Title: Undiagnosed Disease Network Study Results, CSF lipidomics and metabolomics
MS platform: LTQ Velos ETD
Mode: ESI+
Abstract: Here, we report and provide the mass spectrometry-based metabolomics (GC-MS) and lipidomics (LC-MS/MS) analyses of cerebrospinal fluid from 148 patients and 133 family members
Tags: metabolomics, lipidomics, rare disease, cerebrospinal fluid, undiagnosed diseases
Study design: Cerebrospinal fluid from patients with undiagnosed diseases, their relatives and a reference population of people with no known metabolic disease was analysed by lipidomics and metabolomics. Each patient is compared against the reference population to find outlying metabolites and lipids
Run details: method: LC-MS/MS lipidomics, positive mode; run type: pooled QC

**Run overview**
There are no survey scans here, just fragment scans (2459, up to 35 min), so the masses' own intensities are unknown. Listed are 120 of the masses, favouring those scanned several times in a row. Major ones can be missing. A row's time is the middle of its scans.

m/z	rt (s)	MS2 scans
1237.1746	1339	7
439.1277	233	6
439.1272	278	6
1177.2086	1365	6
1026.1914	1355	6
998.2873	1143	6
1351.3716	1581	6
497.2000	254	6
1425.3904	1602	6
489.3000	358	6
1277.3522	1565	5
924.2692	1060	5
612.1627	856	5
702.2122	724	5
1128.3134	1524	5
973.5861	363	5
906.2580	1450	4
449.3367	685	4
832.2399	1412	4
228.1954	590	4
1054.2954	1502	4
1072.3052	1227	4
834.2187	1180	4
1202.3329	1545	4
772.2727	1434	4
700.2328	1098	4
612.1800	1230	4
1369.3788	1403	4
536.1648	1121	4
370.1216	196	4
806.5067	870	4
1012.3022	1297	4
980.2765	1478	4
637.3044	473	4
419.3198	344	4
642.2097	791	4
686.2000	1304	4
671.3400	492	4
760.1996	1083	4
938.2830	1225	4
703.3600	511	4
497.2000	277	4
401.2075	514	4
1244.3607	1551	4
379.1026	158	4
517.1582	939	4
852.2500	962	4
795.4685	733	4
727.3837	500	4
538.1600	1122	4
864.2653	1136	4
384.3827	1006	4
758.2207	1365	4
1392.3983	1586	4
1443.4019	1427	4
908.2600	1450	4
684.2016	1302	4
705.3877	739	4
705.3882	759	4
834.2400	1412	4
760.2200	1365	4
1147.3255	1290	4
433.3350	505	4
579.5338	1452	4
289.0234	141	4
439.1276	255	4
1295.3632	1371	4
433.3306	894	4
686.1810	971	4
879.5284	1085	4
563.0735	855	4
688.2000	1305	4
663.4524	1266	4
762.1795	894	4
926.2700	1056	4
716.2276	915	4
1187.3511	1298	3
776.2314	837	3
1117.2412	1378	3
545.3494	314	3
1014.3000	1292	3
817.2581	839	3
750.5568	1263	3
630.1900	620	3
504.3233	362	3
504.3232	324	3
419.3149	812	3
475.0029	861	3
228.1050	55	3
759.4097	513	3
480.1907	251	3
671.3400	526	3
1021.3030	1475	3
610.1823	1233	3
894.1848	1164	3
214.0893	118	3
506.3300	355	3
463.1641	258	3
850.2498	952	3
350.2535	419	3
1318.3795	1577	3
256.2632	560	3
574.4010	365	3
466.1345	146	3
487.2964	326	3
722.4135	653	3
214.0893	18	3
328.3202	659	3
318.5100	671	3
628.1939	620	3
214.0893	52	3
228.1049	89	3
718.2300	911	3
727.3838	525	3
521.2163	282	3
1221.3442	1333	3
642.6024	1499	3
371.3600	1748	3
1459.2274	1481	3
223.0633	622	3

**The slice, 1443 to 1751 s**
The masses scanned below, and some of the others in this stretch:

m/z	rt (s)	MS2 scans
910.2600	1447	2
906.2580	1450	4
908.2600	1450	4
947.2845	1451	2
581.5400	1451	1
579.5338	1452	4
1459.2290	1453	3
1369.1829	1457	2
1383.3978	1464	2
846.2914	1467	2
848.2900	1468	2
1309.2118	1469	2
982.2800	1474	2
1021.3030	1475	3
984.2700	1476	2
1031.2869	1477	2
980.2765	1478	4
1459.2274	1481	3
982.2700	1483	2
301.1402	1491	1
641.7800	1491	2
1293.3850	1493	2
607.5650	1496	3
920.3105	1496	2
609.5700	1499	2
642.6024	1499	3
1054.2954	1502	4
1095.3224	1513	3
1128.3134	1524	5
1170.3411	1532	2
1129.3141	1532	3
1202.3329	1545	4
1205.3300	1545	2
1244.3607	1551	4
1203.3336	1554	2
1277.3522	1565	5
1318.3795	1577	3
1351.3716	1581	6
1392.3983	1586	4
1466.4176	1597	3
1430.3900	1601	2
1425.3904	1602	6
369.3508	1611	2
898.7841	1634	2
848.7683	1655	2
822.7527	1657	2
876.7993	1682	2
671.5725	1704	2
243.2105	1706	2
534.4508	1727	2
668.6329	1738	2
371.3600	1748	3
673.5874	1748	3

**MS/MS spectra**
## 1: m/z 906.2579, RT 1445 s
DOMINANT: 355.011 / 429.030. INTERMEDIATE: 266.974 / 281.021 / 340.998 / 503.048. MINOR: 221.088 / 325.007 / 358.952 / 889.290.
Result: Likely siloxane background ion. This scan alone may not settle the call. (p = 0.93)

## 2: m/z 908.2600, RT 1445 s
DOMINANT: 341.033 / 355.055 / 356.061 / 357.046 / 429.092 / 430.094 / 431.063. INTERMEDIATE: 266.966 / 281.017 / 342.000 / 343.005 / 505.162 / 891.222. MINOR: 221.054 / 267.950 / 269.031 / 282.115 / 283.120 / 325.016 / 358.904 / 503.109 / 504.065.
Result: Likely siloxane background ion. This scan alone may not settle the call. (p = 0.93)

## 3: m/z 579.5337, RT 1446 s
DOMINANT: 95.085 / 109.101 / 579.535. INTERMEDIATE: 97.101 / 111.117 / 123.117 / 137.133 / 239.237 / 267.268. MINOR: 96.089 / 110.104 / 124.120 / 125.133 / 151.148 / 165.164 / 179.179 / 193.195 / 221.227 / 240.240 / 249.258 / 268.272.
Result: Best ion formula, uncertain: C37H71O4+.
Peak assignments:
- 95.085: C7H11+
- 97.101: C7H13+
- 109.101: C8H13+
- 111.117: C8H15+
- 123.117: C9H15+
- 125.133: C9H17+
- 137.133: C10H17+
- 151.148: C11H19+
- 165.164: C12H21+
- 221.227: C16H29+
- 239.237: C16H31O+
- 249.258: C18H33+
- 267.268: C18H35O+
- 579.535: precursor

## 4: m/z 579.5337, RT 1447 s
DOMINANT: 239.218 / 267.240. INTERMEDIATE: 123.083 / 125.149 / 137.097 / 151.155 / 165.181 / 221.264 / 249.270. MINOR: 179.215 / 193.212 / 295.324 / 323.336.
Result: Composition C37H71O4+; not identified further. This scan alone may not settle the call.

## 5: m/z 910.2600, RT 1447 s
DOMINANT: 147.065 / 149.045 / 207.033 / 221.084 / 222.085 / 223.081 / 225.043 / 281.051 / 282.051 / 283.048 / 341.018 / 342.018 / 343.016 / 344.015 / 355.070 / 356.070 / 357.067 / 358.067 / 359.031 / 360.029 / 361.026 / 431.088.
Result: Low-mass fragments fit 149.045 C5H9O5+, 147.065 C6H11O4+. No formula scored well. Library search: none.

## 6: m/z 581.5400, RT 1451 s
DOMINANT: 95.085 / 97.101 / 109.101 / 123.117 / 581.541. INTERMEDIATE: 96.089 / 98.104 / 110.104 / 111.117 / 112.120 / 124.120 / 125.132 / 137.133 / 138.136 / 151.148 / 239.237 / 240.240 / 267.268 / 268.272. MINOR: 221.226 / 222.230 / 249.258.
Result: Low-mass fragments fit 151.148 C11H19+, 137.133 C10H17+, 125.132 C9H17+, 123.117 C9H15+, 111.117 C8H15+, 109.101 C8H13+, 97.101 C7H13+, 95.085 C7H11+. Tentative formulas, best first: C39H69N2O+ 0.23. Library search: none.

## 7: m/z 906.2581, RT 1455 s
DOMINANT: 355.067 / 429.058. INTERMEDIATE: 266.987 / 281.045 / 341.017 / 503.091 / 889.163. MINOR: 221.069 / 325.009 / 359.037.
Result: Likely siloxane background ion. This scan alone may not settle the call. (p = 0.93)

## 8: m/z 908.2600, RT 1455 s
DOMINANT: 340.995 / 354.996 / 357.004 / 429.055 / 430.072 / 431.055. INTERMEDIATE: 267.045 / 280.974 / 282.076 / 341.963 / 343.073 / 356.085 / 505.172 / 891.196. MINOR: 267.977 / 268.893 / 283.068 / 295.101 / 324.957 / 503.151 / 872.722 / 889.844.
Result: Likely siloxane background ion. This scan alone may not settle the call. (p = 0.93)

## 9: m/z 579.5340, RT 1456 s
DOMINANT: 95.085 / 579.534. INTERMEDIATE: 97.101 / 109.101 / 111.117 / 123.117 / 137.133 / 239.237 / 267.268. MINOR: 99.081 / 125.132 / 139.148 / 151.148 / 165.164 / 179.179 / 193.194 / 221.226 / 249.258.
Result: Composition C37H71O4+; not identified further. (p = 1.00).
Peak assignments:
- 95.085: C7H11+
- 97.101: C7H13+
- 109.101: C8H13+
- 111.117: C8H15+
- 123.117: C9H15+
- 125.132: C9H17+
- 137.133: C10H17+
- 151.148: C11H19+
- 165.164: C12H21+
- 221.226: C16H29+
- 239.237: C16H31O+
- 249.258: C18H33+
- 267.268: C18H35O+
- 579.534: precursor

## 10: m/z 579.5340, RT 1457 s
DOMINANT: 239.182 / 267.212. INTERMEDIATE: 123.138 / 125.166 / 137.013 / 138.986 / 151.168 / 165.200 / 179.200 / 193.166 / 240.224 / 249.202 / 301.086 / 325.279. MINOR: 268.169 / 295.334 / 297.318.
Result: Composition C37H71O4+; not identified further. This scan alone may not settle the call.

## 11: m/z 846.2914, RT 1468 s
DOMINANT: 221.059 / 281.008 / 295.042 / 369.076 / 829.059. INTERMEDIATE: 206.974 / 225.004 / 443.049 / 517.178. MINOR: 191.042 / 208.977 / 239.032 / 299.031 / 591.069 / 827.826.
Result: Likely siloxane background ion. This scan alone may not settle the call. (p = 0.93)

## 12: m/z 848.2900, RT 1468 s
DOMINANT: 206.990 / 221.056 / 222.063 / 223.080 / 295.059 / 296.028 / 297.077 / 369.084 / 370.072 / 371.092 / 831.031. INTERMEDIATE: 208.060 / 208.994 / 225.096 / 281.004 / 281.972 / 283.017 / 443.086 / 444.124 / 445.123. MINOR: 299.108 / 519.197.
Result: Likely siloxane background ion. This scan alone may not settle the call. (p = 0.93)

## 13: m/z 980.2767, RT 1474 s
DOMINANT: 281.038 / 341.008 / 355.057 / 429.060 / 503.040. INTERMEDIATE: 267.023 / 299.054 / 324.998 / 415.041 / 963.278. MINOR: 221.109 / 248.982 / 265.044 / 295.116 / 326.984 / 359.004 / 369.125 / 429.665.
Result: Likely siloxane background ion. This scan alone may not settle the call. (p = 0.93)

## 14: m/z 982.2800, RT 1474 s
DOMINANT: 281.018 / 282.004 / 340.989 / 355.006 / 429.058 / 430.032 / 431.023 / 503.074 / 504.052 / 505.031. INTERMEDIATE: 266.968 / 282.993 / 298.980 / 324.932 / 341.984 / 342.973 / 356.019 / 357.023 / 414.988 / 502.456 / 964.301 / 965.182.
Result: Likely siloxane background ion. This scan alone may not settle the call. (p = 0.93)

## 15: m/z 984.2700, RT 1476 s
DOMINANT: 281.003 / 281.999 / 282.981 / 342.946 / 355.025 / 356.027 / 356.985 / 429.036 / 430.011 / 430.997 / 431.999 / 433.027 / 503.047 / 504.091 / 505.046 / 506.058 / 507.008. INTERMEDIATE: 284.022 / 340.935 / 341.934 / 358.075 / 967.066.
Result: Likely siloxane background ion. This scan alone may not settle the call. (p = 0.93)

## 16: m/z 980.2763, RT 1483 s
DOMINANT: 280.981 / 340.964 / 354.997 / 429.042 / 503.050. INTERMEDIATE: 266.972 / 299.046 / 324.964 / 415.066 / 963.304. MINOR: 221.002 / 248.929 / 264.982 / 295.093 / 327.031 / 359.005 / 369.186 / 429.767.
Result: Likely siloxane background ion. This scan alone may not settle the call. (p = 0.93)

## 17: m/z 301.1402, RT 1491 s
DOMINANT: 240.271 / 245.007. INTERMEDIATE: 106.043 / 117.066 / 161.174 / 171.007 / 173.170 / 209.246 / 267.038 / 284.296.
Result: Composition C16H22NaO4+; not identified further. Another ion of the same compound would help confirm this.

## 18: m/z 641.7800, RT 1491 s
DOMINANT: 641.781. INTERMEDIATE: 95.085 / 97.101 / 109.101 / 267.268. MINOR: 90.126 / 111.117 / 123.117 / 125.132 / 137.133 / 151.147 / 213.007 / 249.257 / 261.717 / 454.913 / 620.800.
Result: Low-mass fragments fit 137.133 C10H17+, 125.132 C9H17+, 123.117 C9H15+, 111.117 C8H15+, 109.101 C8H13+, 97.101 C7H13+, 95.085 C7H11+. No formula scored well. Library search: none.

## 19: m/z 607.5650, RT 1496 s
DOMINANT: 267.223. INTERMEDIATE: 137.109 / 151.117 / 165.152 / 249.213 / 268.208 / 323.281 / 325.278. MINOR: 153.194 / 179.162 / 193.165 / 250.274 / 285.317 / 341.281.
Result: Composition C39H75O4+; not identified further. This scan alone may not settle the call.

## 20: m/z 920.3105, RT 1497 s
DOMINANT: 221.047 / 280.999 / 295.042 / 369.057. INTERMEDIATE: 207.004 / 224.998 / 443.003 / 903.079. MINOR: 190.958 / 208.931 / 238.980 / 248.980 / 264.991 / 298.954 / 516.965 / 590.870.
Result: Likely siloxane background ion. This scan alone may not settle the call. (p = 0.93)

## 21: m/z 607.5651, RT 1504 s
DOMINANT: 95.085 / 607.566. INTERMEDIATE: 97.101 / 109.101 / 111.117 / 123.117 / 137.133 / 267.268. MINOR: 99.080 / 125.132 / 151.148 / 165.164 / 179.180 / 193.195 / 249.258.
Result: Composition C39H75O4+; not identified further. (p = 1.00). Likely class: Glycerolipids.
Peak assignments:
- 95.085: C7H11+
- 97.101: C7H13+
- 109.101: C8H13+
- 111.117: C8H15+
- 123.117: C9H15+
- 125.132: C9H17+
- 137.133: C10H17+
- 151.148: C11H19+
- 165.164: C12H21+
- 193.195: C14H25+
- 249.258: C18H33+
- 267.268: C18H35O+
- 607.566: precursor

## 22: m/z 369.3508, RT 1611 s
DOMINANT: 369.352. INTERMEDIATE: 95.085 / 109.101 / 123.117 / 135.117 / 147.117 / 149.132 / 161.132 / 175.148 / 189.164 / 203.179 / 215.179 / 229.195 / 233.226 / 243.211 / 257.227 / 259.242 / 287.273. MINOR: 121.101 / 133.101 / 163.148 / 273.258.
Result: Composition C27H45+; not identified further. (p = 1.00). Likely class: Steroids and steroid derivatives.
Peak assignments:
- 95.085: C7H11+
- 109.101: C8H13+
- 121.101: C9H13+
- 123.117: C9H15+
- 133.101: C10H13+
- 135.117: C10H15+
- 147.117: C11H15+
- 149.132: C11H17+
- 161.132: C12H17+
- 163.148: C12H19+
- 175.148: C13H19+
- 189.164: C14H21+
- 203.179: C15H23+
- 215.179: C16H23+
- 229.195: C17H25+
- 233.226: C17H29+
- 243.211: C18H27+
- 257.227: C19H29+
- 259.242: C19H31+
- 273.258: C20H33+ (C7H12 lost)
- 287.273: C21H35+ (C6H10 lost)
- 369.352: precursor

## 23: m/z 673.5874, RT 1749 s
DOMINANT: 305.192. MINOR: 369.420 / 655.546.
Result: Composition C45H78NaO2+; not identified further. This scan alone may not settle the call.

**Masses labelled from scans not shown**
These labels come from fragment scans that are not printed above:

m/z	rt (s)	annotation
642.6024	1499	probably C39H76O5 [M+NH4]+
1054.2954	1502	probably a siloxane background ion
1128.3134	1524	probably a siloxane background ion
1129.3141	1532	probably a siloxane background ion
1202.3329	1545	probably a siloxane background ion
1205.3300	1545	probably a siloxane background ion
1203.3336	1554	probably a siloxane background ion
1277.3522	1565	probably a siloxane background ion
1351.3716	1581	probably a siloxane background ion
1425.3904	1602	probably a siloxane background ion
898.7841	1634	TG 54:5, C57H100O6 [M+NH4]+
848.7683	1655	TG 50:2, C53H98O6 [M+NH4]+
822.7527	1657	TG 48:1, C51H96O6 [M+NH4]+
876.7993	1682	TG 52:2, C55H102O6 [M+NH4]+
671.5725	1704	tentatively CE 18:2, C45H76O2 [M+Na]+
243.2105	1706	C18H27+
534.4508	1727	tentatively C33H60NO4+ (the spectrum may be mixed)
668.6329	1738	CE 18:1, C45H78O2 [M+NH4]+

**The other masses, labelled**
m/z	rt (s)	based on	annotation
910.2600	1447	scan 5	no label
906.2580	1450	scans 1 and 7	probably a siloxane background ion
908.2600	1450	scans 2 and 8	probably a siloxane background ion
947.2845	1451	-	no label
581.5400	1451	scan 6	no label
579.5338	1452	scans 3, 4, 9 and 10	tentatively C37H71O4+
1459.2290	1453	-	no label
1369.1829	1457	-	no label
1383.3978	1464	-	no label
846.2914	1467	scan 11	probably a siloxane background ion
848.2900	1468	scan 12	probably a siloxane background ion
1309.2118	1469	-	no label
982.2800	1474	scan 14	probably a siloxane background ion
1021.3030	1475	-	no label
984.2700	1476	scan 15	probably a siloxane background ion
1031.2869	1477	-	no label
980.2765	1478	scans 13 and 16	probably a siloxane background ion
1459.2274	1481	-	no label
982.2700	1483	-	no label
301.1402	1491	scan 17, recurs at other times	probably C16H22NaO4+ (perhaps background, or a peak's tail)
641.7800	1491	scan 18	no label
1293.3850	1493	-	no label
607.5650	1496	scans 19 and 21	probably C39H75O4+
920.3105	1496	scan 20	probably a siloxane background ion
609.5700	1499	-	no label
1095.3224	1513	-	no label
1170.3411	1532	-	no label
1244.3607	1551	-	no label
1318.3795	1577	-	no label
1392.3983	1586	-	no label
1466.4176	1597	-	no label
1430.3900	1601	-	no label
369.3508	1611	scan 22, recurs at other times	C27H45+ (perhaps background, or a peak's tail)
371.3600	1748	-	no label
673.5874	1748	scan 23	probably C45H78NaO2+